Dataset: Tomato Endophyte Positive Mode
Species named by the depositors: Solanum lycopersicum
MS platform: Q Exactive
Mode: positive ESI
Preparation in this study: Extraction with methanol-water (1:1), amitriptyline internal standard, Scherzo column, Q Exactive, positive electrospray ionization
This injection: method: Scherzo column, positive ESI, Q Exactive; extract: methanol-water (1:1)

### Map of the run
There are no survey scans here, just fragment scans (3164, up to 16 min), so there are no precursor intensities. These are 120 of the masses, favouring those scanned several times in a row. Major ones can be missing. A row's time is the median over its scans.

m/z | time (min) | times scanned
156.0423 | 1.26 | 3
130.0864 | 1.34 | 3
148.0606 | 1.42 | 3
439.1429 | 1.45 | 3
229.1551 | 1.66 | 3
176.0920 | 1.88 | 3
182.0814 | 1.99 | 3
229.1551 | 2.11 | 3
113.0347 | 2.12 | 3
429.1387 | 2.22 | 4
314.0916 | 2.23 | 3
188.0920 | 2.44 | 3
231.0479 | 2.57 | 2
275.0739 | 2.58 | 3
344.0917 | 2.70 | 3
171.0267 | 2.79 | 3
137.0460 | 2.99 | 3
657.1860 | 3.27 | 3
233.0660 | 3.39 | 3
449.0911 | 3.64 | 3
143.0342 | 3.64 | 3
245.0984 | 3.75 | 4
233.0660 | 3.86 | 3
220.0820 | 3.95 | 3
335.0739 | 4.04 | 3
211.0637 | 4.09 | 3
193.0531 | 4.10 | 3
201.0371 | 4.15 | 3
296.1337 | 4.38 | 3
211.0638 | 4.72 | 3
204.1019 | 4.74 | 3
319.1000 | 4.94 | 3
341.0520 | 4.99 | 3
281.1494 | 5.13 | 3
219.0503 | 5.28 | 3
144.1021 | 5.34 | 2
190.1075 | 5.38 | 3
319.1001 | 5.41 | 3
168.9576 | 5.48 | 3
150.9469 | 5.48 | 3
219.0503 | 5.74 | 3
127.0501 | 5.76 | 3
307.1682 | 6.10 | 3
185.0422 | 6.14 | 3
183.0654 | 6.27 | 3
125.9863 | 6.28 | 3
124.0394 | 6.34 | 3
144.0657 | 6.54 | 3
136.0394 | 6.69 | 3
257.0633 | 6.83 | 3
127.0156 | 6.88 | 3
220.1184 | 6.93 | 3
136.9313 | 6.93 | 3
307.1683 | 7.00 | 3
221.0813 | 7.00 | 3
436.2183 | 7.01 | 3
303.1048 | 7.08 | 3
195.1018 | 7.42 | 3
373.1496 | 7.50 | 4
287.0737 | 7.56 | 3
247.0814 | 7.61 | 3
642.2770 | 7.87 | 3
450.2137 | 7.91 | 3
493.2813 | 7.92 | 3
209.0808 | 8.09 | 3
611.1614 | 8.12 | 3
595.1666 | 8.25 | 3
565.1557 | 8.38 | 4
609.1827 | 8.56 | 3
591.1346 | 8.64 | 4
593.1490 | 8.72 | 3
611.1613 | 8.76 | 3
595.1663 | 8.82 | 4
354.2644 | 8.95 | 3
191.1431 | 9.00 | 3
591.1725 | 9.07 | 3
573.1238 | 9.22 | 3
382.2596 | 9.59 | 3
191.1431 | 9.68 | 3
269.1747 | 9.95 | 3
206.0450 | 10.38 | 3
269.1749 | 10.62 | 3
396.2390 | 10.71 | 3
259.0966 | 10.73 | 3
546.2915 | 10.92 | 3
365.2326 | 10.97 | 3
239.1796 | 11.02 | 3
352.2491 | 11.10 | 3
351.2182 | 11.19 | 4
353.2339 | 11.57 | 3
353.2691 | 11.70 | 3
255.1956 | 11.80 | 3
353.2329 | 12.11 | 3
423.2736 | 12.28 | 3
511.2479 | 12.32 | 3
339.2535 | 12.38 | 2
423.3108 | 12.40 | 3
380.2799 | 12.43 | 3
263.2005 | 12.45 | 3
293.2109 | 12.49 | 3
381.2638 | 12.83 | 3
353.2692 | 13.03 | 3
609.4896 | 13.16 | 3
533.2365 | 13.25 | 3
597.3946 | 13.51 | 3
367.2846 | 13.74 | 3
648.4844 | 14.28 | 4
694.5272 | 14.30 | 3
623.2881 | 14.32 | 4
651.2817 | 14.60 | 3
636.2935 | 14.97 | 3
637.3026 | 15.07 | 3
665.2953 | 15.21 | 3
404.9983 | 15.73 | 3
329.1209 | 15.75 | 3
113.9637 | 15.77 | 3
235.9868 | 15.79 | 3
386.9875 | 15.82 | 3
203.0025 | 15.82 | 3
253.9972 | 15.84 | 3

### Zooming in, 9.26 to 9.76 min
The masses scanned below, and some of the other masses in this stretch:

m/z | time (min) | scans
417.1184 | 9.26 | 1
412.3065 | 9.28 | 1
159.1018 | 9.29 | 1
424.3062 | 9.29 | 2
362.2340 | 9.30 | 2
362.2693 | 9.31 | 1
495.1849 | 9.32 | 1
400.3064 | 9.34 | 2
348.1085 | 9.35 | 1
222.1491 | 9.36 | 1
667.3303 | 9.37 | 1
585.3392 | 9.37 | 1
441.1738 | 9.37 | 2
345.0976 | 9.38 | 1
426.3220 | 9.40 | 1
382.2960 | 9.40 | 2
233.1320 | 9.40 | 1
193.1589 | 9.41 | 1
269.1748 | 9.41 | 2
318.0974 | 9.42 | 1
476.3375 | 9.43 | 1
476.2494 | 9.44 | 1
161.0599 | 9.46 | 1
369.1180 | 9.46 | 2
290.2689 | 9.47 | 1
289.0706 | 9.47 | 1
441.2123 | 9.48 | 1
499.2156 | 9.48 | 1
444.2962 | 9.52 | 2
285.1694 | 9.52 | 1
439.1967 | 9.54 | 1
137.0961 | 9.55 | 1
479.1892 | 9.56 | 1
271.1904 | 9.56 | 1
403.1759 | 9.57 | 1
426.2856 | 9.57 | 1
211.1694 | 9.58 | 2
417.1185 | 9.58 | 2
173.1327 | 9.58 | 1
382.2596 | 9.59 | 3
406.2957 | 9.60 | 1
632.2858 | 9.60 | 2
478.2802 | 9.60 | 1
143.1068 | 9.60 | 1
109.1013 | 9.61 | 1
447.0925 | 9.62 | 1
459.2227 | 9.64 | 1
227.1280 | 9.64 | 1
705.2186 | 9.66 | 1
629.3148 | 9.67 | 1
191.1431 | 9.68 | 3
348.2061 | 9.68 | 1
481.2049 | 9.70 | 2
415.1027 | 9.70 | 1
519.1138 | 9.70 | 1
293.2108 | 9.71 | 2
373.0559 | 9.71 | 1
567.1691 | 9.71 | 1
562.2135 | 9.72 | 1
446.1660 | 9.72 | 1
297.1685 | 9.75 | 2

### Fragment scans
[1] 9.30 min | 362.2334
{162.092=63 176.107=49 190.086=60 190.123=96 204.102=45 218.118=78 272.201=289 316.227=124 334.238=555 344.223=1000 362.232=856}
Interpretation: The ion is C21H32NO4+.
Annotated peaks: 362.232 = C21H32NO4+ precursor | 344.223 = C21H30NO3+ (loss of H2O) | 334.238 = C20H32NO3+ (loss of CO) | 316.227 = C20H30NO2+ (loss of CH2O2) | 272.201 = C18H26NO+ (loss of C3H6O3) | 218.118 = C13H16NO2+ (loss of C8H16O2) | 204.102 = C12H14NO2+ (loss of C9H18O2) | 190.123 = C12H16NO+ (loss of C9H16O3) | 190.086 = C11H12NO2+ (loss of C10H20O2) | 176.107 = C11H14NO+ (loss of C10H18O3) | 162.092 = C10H12NO+

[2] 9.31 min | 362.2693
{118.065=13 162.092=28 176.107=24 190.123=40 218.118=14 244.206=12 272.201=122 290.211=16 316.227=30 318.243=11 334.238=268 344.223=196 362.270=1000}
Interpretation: The ion is C22H36NO3+.
Annotated peaks: 362.270 = C22H36NO3+ precursor | 334.238 = C20H32NO3+ (loss of C2H4) | 318.243 = C20H32NO2+ (loss of C2H4O) | 316.227 = C20H30NO2+ (loss of C2H6O) | 290.211 = C18H28NO2+ (loss of C4H8O) | 272.201 = C18H26NO+ (loss of C4H10O2) | 244.206 = C17H26N+ (loss of C5H10O3) | 218.118 = C13H16NO2+ (loss of C9H20O) | 190.123 = C12H16NO+ (loss of C10H20O2) | 176.107 = C11H14NO+ (loss of C11H22O2) | 162.092 = C10H12NO+ | 118.065 = C8H8N+

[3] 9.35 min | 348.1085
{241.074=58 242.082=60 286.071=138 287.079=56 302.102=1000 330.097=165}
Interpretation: Level 4: C17H17NO7 | [M+H]+.
Annotated peaks: 330.097 = C17H16NO6+ (loss of H2O) | 302.102 = C16H16NO5+ (loss of CH2O2) | 286.071 = C15H12NO5+ (loss of C2H6O2) | 242.082 = C14H12NO3+ (loss of C3H6O4)

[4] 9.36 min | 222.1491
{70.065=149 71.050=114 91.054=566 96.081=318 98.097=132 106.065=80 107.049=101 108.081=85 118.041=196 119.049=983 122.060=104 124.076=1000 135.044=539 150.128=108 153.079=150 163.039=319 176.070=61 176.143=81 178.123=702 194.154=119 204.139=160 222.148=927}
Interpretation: The ion is C13H20NO2+.
Annotated peaks: 222.148 = C13H20NO2+ precursor | 204.139 = C13H18NO+ (loss of H2O) | 194.154 = C12H20NO+ (loss of CO) | 178.123 = C11H16NO+ (loss of C2H4O) | 176.143 = C12H18N+ (loss of CH2O2) | 153.079 = C8H11NO2+• | 150.128 = C10H16N+ (loss of C3H4O2) | 135.044 = C8H7O2+ (loss of C5H13N) | 124.076 = C7H10NO+ (loss of C6H10O) | 122.060 = C7H8NO+ (loss of C6H12O) | 119.049 = C8H7O+ (loss of C5H13NO) | 118.041 = C8H6O+• | 108.081 = C7H10N+ (loss of C6H10O2) | 107.049 = C7H7O+ (loss of C6H13NO) | 106.065 = C7H8N+ (loss of C6H12O2) | 98.097 = C6H12N+ (loss of C7H8O2) | 96.081 = C6H10N+ (loss of C7H10O2) | 91.054 = C7H7+ (loss of C6H13NO2) | 71.050 = C4H7O+ (loss of C9H13NO) | 70.065 = C4H8N+ (loss of C9H12O2)

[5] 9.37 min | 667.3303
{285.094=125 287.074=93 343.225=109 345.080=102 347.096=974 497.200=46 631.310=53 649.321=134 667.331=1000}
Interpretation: Tentative composition C32H52NaO13+.
Annotated peaks: 667.331 = C32H52NaO13+ precursor | 649.321 = C32H50NaO12+ (loss of H2O) | 497.200 = C22H34NaO11+ (loss of C10H18O2) | 347.096 = C12H20NaO10+ | 345.080 = C12H18NaO10+ | 343.225 = C20H32NaO3+ | 287.074 = C10H16NaO8+ | 285.094 = C11H18NaO7+

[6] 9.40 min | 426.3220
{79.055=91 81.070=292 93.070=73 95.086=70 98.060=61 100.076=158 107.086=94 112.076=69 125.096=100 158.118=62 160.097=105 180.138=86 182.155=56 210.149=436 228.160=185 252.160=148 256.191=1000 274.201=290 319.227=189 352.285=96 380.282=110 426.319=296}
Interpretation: Tentative composition C24H44NO5+.
Annotated peaks: 426.319 = C24H44NO5+ precursor | 380.282 = C22H38NO4+ (loss of C2H6O) | 352.285 = C21H38NO3+ (loss of C3H6O2) | 274.201 = C14H28NO4+ (loss of C10H16O) | 256.191 = C14H26NO3+ (loss of C10H18O2) | 252.160 = C14H22NO3+ (loss of C10H22O2) | 228.160 = C12H22NO3+ (loss of C12H22O2) | 210.149 = C12H20NO2+ | 182.155 = C11H20NO+ | 180.138 = C11H18NO+ | 160.097 = C7H14NO3+ | 158.118 = C8H16NO2+ | 125.096 = C8H13O+ | 112.076 = C6H10NO+ | 107.086 = C8H11+ | 100.076 = C5H10NO+ | 98.060 = C5H8NO+ | 95.086 = C7H11+ | 93.070 = C7H9+ | 81.070 = C6H9+ | 79.055 = C6H7+

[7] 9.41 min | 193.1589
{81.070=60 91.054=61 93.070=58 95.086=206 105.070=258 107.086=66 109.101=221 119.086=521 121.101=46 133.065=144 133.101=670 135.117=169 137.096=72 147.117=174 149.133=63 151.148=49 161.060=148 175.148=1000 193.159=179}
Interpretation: The ion is C13H21O+.
Annotated peaks: 193.159 = C13H21O+ precursor | 175.148 = C13H19+ (loss of H2O) | 151.148 = C11H19+ (loss of C2H2O) | 149.133 = C11H17+ (loss of C2H4O) | 147.117 = C11H15+ (loss of C2H6O) | 137.096 = C9H13O+ (loss of C4H8) | 135.117 = C10H15+ (loss of C3H6O) | 133.101 = C10H13+ (loss of C3H8O) | 121.101 = C9H13+ (loss of C4H8O) | 119.086 = C9H11+ (loss of C4H10O) | 109.101 = C8H13+ (loss of C5H8O) | 107.086 = C8H11+ (loss of C5H10O) | 105.070 = C8H9+ (loss of C5H12O) | 95.086 = C7H11+ (loss of C6H10O) | 93.070 = C7H9+ (loss of C6H12O) | 91.054 = C7H7+ (loss of C6H14O) | 81.070 = C6H9+ (loss of C7H12O)

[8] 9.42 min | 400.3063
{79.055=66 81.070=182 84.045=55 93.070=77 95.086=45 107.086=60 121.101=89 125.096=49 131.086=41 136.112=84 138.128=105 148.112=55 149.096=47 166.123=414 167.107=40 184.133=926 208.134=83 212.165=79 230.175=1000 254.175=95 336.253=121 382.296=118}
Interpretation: C22H42NO5+; most likely C22H41NO5 as [M+H]+. No structure assigned.
Annotated peaks: 382.296 = C22H40NO4+ (loss of H2O) | 336.253 = C20H34NO3+ | 254.175 = C14H24NO3+ (loss of C8H18O2) | 230.175 = C12H24NO3+ (loss of C10H18O2) | 212.165 = C12H22NO2+ (loss of C10H20O3) | 208.134 = C12H18NO2+ | 184.133 = C10H18NO2+ | 167.107 = C10H15O2+ | 166.123 = C10H16NO+ | 149.096 = C10H13O+ | 148.112 = C10H14N+ | 138.128 = C9H16N+ | 136.112 = C9H14N+ | 131.086 = C10H11+ | 125.096 = C8H13O+ | 121.101 = C9H13+ | 107.086 = C8H11+ | 95.086 = C7H11+ | 93.070 = C7H9+ | 84.045 = C4H6NO+ | 81.070 = C6H9+ | 79.055 = C6H7+

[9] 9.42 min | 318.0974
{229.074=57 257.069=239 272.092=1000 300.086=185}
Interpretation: C16H16NO6+; most likely C16H15NO6 as [M+H]+. No structure assigned.
Annotated peaks: 300.086 = C16H14NO5+ (loss of H2O) | 272.092 = C15H14NO4+ (loss of CH2O2) | 257.069 = C14H11NO4+•

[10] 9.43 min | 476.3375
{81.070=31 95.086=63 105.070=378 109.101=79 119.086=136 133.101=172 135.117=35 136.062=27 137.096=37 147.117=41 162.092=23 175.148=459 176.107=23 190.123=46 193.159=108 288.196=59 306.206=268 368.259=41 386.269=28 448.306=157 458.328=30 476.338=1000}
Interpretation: Tentative composition C28H46NO5+.
Annotated peaks: 476.338 = C28H46NO5+ precursor | 458.328 = C28H44NO4+ (loss of H2O) | 448.306 = C26H42NO5+ (loss of C2H4) | 386.269 = C24H36NO3+ (loss of C4H10O2) | 306.206 = C18H28NO3+ (loss of C10H18O2) | 288.196 = C18H26NO2+ (loss of C10H20O3) | 193.159 = C13H21O+ | 190.123 = C12H16NO+ | 176.107 = C11H14NO+ | 175.148 = C13H19+ | 162.092 = C10H12NO+ | 147.117 = C11H15+ | 137.096 = C9H13O+ | 135.117 = C10H15+ | 133.101 = C10H13+ | 119.086 = C9H11+ | 109.101 = C8H13+ | 105.070 = C8H9+ | 95.086 = C7H11+ | 81.070 = C6H9+

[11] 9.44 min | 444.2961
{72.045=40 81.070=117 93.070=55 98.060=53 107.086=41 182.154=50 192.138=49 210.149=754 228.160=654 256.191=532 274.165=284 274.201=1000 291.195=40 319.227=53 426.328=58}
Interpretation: C23H42NO7+; most likely C23H41NO7 as [M+H]+. No structure assigned. A better scan would help confirm this.
Annotated peaks: 319.227 = C20H31O3+ | 274.201 = C14H28NO4+ (loss of C9H14O3) | 274.165 = C13H24NO5+ (loss of C10H18O2) | 256.191 = C14H26NO3+ (loss of C9H16O4) | 228.160 = C12H22NO3+ | 210.149 = C12H20NO2+ | 192.138 = C12H18NO+ | 182.154 = C11H20NO+ | 107.086 = C8H11+ | 98.060 = C5H8NO+ | 93.070 = C7H9+ | 81.070 = C6H9+ | 72.045 = C3H6NO+

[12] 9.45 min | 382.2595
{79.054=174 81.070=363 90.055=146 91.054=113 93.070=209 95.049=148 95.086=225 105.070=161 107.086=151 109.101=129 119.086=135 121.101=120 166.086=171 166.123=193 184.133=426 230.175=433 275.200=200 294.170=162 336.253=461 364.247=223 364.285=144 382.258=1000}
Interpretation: Tentative composition C21H36NO5+.
Annotated peaks: 382.258 = C21H36NO5+ precursor | 336.253 = C20H34NO3+ (loss of CH2O2) | 294.170 = C16H24NO4+ (loss of C5H12O) | 275.200 = C18H27O2+ (loss of C3H9NO3) | 230.175 = C12H24NO3+ (loss of C9H12O2) | 184.133 = C10H18NO2+ (loss of C11H18O3) | 166.123 = C10H16NO+ | 166.086 = C9H12NO2+ | 121.101 = C9H13+ | 119.086 = C9H11+ | 109.101 = C8H13+ | 107.086 = C8H11+ | 105.070 = C8H9+ | 95.086 = C7H11+ | 95.049 = C6H7O+ | 93.070 = C7H9+ | 91.054 = C7H7+ | 90.055 = C3H8NO2+ | 81.070 = C6H9+ | 79.054 = C6H7+

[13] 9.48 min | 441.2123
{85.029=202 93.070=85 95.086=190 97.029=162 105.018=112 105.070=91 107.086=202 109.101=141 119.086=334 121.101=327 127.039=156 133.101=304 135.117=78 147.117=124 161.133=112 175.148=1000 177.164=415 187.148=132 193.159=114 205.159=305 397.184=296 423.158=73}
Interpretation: The ion is C22H33O9+.
Annotated peaks: 205.159 = C14H21O+ | 193.159 = C13H21O+ | 187.148 = C14H19+ | 177.164 = C13H21+ | 175.148 = C13H19+ | 161.133 = C12H17+ | 147.117 = C11H15+ | 135.117 = C10H15+ | 133.101 = C10H13+ | 127.039 = C6H7O3+ | 121.101 = C9H13+ | 119.086 = C9H11+ | 109.101 = C8H13+ | 107.086 = C8H11+ | 105.070 = C8H9+ | 105.018 = C3H5O4+ | 97.029 = C5H5O2+ | 95.086 = C7H11+ | 93.070 = C7H9+ | 85.029 = C4H5O2+

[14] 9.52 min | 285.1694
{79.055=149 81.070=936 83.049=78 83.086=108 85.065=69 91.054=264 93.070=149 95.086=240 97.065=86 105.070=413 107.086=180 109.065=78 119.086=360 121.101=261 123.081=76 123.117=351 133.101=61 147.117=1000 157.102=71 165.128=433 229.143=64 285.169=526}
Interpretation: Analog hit: FA 12:2;O2 | [M+H]+ | delta +56.0262 | +C3H4O. Formula C15H24O5, [M+H]+. The link is tentative.
Annotated peaks: 285.169 = C15H25O5+ precursor | 229.143 = C12H21O4+ (loss of C3H4O) | 165.128 = C11H17O+ (loss of C4H8O4) | 157.102 = C12H13+ | 147.117 = C11H15+ (loss of C4H10O5) | 133.101 = C10H13+ (loss of C5H12O5) | 123.117 = C9H15+ (loss of C6H10O5) | 123.081 = C8H11O+ (loss of C7H14O4) | 121.101 = C9H13+ (loss of C6H12O5) | 119.086 = C9H11+ (loss of C6H14O5) | 109.065 = C7H9O+ (loss of C8H16O4) | 107.086 = C8H11+ (loss of C7H14O5) | 105.070 = C8H9+ (loss of C7H16O5) | 97.065 = C6H9O+ (loss of C9H16O4) | 95.086 = C7H11+ (loss of C8H14O5) | 93.070 = C7H9+ (loss of C8H16O5) | 91.054 = C7H7+ (loss of C8H18O5) | 85.065 = C5H9O+ | 83.086 = C6H11+ | 83.049 = C5H7O+ | 81.070 = C6H9+ | 79.055 = C6H7+

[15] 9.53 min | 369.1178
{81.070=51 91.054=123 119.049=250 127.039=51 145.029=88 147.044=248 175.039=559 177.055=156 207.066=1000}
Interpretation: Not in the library, but it fragments like Sinapoyl malate (COc1cc(C=CC(=O)OC(CC(=O)O)C(=O)O)cc(OC)c1O) offset by +28.0313 = +C2H4. So [M+H]+ of C17H20O9. The formula is firmer than the structure.
Annotated peaks: 207.066 = C11H11O4+ (loss of C6H10O5) | 177.055 = C10H9O3+ (loss of C7H12O6) | 175.039 = C10H7O3+ (loss of C7H14O6) | 147.044 = C9H7O2+ | 119.049 = C8H7O+ | 91.054 = C7H7+

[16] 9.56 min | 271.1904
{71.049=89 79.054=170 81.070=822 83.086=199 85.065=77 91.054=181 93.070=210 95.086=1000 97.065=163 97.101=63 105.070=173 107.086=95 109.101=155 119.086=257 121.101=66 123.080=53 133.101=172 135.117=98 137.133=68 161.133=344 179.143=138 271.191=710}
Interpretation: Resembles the [M+H]+ spectrum of MG 18:2 (m/z 355.2843); the precursor differs by -C6H12. Likely C15H26O4, observed as [M+H]+. The scaffold is a hypothesis.
Annotated peaks: 271.191 = C15H27O4+ precursor | 179.143 = C12H19O+ (loss of C3H8O3) | 161.133 = C12H17+ | 137.133 = C10H17+ (loss of C5H10O4) | 135.117 = C10H15+ (loss of C5H12O4) | 133.101 = C10H13+ | 121.101 = C9H13+ (loss of C6H14O4) | 119.086 = C9H11+ | 109.101 = C8H13+ (loss of C7H14O4) | 107.086 = C8H11+ (loss of C7H16O4) | 105.070 = C8H9+ | 97.101 = C7H13+ (loss of C8H14O4) | 97.065 = C6H9O+ (loss of C9H18O3) | 95.086 = C7H11+ (loss of C8H16O4) | 93.070 = C7H9+ (loss of C8H18O4) | 91.054 = C7H7+ | 83.086 = C6H11+ (loss of C9H16O4) | 81.070 = C6H9+ (loss of C9H18O4) | 79.054 = C6H7+ (loss of C9H20O4)

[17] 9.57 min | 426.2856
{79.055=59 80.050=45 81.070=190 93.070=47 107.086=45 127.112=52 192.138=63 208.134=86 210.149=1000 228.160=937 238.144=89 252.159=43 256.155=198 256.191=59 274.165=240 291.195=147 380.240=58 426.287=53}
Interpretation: Comes out with scan 11, and together they fit one molecule, C23H41NO7, as [M+H]+ there and [M+H-H2O]+ here. The ion is then C23H40NO6+.
Annotated peaks: 426.287 = C23H40NO6+ precursor | 291.195 = C18H27O3+ (loss of C5H13NO3) | 274.165 = C13H24NO5+ (loss of C10H16O) | 256.191 = C14H26NO3+ (loss of C9H14O3) | 256.155 = C13H22NO4+ (loss of C10H18O2) | 252.159 = C14H22NO3+ (loss of C9H18O3) | 238.144 = C13H20NO3+ (loss of C10H20O3) | 228.160 = C12H22NO3+ (loss of C11H18O3) | 210.149 = C12H20NO2+ | 208.134 = C12H18NO2+ | 192.138 = C12H18NO+ | 127.112 = C8H15O+ | 107.086 = C8H11+ | 93.070 = C7H9+ | 81.070 = C6H9+ | 80.050 = C5H6N+ | 79.055 = C6H7+

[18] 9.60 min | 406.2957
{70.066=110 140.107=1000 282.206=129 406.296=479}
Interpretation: The ion is C24H40NO4+.
Annotated peaks: 406.296 = C24H40NO4+ precursor | 282.206 = C16H28NO3+ (loss of C8H12O) | 140.107 = C8H14NO+ | 70.066 = C4H8N+

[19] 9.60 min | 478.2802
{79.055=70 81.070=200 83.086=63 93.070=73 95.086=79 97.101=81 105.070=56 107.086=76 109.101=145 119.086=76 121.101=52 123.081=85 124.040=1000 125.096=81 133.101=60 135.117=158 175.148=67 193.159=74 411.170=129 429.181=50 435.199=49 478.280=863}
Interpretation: Ranked ion formulas (unconfirmed): C26H40NO7+, score 0.68. Assuming C26H40NO7+: fragment formulas: 193.159 C13H21O+, 175.148 C13H19+, 135.117 C10H15+, 133.101 C10H13+, 125.096 C8H13O+, 124.040 C6H6NO2+, 123.081 C8H11O+, 121.101 C9H13+, 119.086 C9H11+, 109.101 C8H13+, 107.086 C8H11+, 105.070 C8H9+, 97.101 C7H13+, 95.086 C7H11+, 93.070 C7H9+, 83.086 C6H11+, 81.070 C6H9+, 79.055 C6H7+. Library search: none.

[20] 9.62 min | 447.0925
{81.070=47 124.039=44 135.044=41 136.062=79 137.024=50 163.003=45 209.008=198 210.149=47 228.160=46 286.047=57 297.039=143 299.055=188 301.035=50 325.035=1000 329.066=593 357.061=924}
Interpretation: The ion is C21H19O11+. Likely class: Flavonoids.
Annotated peaks: 357.061 = C18H13O8+ (loss of C3H6O3) | 329.066 = C17H13O7+ (loss of C4H6O4) | 325.035 = C17H9O7+ (loss of C4H10O4) | 301.035 = C15H9O7+ (loss of C6H10O4) | 299.055 = C16H11O6+ (loss of C5H8O5) | 297.039 = C16H9O6+ (loss of C5H10O5) | 209.008 = C9H5O6+ | 137.024 = C7H5O3+ | 135.044 = C8H7O2+ | 81.070 = C6H9+

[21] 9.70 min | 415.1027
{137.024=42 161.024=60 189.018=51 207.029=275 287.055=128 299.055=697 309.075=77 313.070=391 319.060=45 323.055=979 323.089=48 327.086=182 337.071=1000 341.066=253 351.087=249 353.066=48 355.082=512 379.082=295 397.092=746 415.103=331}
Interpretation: The ion is C21H19O9+.
Annotated peaks: 415.103 = C21H19O9+ precursor | 397.092 = C21H17O8+ (loss of H2O) | 379.082 = C21H15O7+ (loss of 2 H2O) | 355.082 = C19H15O7+ (loss of C2H4O2) | 353.066 = C19H13O7+ (loss of C2H6O2) | 351.087 = C20H15O6+ (loss of CH2O2 + H2O) | 341.066 = C18H13O7+ (loss of C3H6O2) | 337.071 = C19H13O6+ (loss of C2H6O3) | 327.086 = C18H15O6+ (loss of C3H4O3) | 323.055 = C18H11O6+ (loss of C3H8O3) | 319.060 = C19H11O5+ | 313.070 = C17H13O6+ (loss of C4H6O3) | 309.075 = C18H13O5+ (loss of C3H6O4) | 299.055 = C16H11O6+ (loss of C5H8O3) | 287.055 = C15H11O6+ (loss of C6H8O3) | 207.029 = C10H7O5+ | 161.024 = C9H5O3+ | 137.024 = C7H5O3+

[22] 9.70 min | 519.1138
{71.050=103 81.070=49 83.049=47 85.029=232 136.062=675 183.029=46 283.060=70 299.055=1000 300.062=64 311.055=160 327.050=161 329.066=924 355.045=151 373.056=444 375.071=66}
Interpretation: C24H23O13+; most likely C24H22O13 as [M+H]+. No structure assigned. Likely class: Flavonoids.
Annotated peaks: 375.071 = C18H15O9+ (loss of C6H8O4) | 373.056 = C18H13O9+ (loss of C6H10O4) | 355.045 = C18H11O8+ (loss of C6H12O5) | 329.066 = C17H13O7+ (loss of C7H10O6) | 327.050 = C17H11O7+ (loss of C7H12O6) | 311.055 = C17H11O6+ | 299.055 = C16H11O6+ | 283.060 = C16H11O5+ | 183.029 = C8H7O5+ | 85.029 = C4H5O2+ | 83.049 = C5H7O+ | 81.070 = C6H9+ | 71.050 = C4H7O+

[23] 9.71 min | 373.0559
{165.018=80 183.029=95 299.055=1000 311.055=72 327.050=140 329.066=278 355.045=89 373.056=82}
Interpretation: The ion is C18H13O9+.
Annotated peaks: 373.056 = C18H13O9+ precursor | 355.045 = C18H11O8+ (loss of H2O) | 329.066 = C17H13O7+ (loss of CO2) | 327.050 = C17H11O7+ (loss of CH2O2) | 311.055 = C17H11O6+ (loss of CH2O3) | 299.055 = C16H11O6+ (loss of C2H2O3) | 183.029 = C8H7O5+ (loss of C10H6O4) | 165.018 = C8H5O4+

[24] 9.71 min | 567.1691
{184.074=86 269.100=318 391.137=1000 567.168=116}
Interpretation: Tentative composition C24H32NaO14+.
Annotated peaks: 567.168 = C24H32NaO14+ precursor | 391.137 = C18H24NaO8+ (loss of C6H8O6) | 269.100 = C11H18NaO6+

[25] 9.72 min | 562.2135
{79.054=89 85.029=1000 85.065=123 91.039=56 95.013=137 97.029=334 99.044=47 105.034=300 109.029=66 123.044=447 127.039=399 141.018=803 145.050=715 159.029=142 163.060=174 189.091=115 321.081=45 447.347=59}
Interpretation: C24H36NO14+; most likely C24H32O14 as [M+NH4]+. No structure assigned.
Annotated peaks: 321.081 = C12H17O10+ | 189.091 = C12H13O2+ | 163.060 = C6H11O5+ | 159.029 = C6H7O5+ | 145.050 = C6H9O4+ | 141.018 = C6H5O4+ | 127.039 = C6H7O3+ | 123.044 = C7H7O2+ | 109.029 = C6H5O2+ | 105.034 = C7H5O+ | 99.044 = C5H7O2+ | 97.029 = C5H5O2+ | 95.013 = C5H3O2+ | 91.039 = C3H7O3+ | 85.065 = C5H9O+ | 85.029 = C4H5O2+ | 79.054 = C6H7+

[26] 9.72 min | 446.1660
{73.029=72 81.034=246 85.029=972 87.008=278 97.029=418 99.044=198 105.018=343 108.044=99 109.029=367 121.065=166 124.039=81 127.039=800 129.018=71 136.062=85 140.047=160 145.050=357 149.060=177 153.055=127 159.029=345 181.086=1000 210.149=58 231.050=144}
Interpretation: Level 3: related to the [M+NH4]+ ion of a known compound, Cc1cc(OC2OC(COC(=O)CC(=O)O)C(O)C(O)C2O)c(C(C)C)cc1O, with +O -H2 (+13.9793 Da). That gives C19H24O11 ([M+NH4]+). Treat the relationship as a lead only.
Annotated peaks: 231.050 = C9H11O7+ | 159.029 = C6H7O5+ | 149.060 = C9H9O2+ | 145.050 = C6H9O4+ | 129.018 = C5H5O4+ | 127.039 = C6H7O3+ | 109.029 = C6H5O2+ | 108.044 = C6H6NO+ | 105.018 = C3H5O4+ | 99.044 = C5H7O2+ | 97.029 = C5H5O2+ | 87.008 = C3H3O3+ | 85.029 = C4H5O2+ | 81.034 = C5H5O+ | 73.029 = C3H5O2+

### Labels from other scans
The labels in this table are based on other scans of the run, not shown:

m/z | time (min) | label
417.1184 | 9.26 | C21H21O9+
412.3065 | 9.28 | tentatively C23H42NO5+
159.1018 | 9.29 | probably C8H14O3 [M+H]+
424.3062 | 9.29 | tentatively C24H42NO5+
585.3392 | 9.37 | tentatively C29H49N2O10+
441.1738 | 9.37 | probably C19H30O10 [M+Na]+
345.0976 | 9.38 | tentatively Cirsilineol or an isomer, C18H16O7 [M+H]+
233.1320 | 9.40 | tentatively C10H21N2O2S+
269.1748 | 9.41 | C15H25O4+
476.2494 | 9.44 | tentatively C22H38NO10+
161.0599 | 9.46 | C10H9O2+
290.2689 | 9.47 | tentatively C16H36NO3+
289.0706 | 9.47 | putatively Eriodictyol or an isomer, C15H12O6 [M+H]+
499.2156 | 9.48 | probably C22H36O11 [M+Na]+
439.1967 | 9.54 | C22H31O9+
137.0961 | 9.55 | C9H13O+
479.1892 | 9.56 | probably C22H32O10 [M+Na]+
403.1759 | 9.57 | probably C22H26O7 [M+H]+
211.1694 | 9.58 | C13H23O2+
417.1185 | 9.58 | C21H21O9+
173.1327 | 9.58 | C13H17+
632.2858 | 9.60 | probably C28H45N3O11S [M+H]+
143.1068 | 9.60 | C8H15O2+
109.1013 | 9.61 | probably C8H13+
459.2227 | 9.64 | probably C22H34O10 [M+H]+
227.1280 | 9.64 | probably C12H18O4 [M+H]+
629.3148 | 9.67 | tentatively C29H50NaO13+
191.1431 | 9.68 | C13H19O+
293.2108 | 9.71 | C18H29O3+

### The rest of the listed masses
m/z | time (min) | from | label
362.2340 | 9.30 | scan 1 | C21H32NO4+
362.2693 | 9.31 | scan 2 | C22H36NO3+
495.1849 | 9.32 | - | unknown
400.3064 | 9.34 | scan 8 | probably C22H41NO5 [M+H]+
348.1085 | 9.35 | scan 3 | probably C17H17NO7 [M+H]+
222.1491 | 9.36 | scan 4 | C13H20NO2+
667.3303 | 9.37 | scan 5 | tentatively C32H52NaO13+
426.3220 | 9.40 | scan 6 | tentatively C24H44NO5+
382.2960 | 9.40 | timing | probably [M+H-H2O]+ of the molecule that gives 400.3064 (C22H41NO5)
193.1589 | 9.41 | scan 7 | C13H21O+
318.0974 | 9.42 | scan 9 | probably C16H15NO6 [M+H]+
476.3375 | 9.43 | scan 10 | tentatively C28H46NO5+
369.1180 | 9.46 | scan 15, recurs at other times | probably C17H20O9 [M+H]+ (perhaps background, or a peak's tail)
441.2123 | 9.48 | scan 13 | C22H33O9+
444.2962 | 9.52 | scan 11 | probably C23H41NO7 [M+H]+
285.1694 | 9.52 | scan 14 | probably C15H24O5 [M+H]+
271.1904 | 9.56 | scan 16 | probably C15H26O4 [M+H]+
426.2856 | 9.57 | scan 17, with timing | probably [M+H-H2O]+ of the molecule that gives 444.2962 (C23H41NO7)
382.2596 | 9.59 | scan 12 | tentatively C21H36NO5+
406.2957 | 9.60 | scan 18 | C24H40NO4+
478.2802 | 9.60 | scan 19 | unknown
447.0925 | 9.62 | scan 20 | C21H19O11+
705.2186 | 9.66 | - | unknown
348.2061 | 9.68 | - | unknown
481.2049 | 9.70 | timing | probably [M+Na]+ of the molecule that gives 459.2227 (C22H34O10)
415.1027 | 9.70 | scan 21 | C21H19O9+
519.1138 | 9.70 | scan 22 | probably C24H22O13 [M+H]+
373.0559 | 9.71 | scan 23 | C18H13O9+
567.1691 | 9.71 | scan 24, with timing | probably [M+Na]+ of the molecule that gives 562.2135 (C24H32O14)
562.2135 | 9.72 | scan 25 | probably C24H32O14 [M+NH4]+
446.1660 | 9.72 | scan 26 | probably C19H24O11 [M+NH4]+
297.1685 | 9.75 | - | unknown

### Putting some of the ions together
- At 9.34 min, 2 masses probably come from one molecule, C22H41NO5: 400.3064 [M+H]+ and 382.2960 [M+H-H2O]+.
- At 9.52 min, 2 masses probably come from one molecule, C23H41NO7: 444.2962 [M+H]+ and 426.2856 [M+H-H2O]+.
- At 9.64 min, 2 masses probably come from one molecule, C22H34O10: 459.2227 [M+H]+ and 481.2049 [M+Na]+.
- At 9.72 min, 2 masses probably come from one molecule, C24H32O14: 562.2135 [M+NH4]+ and 567.1691 [M+Na]+.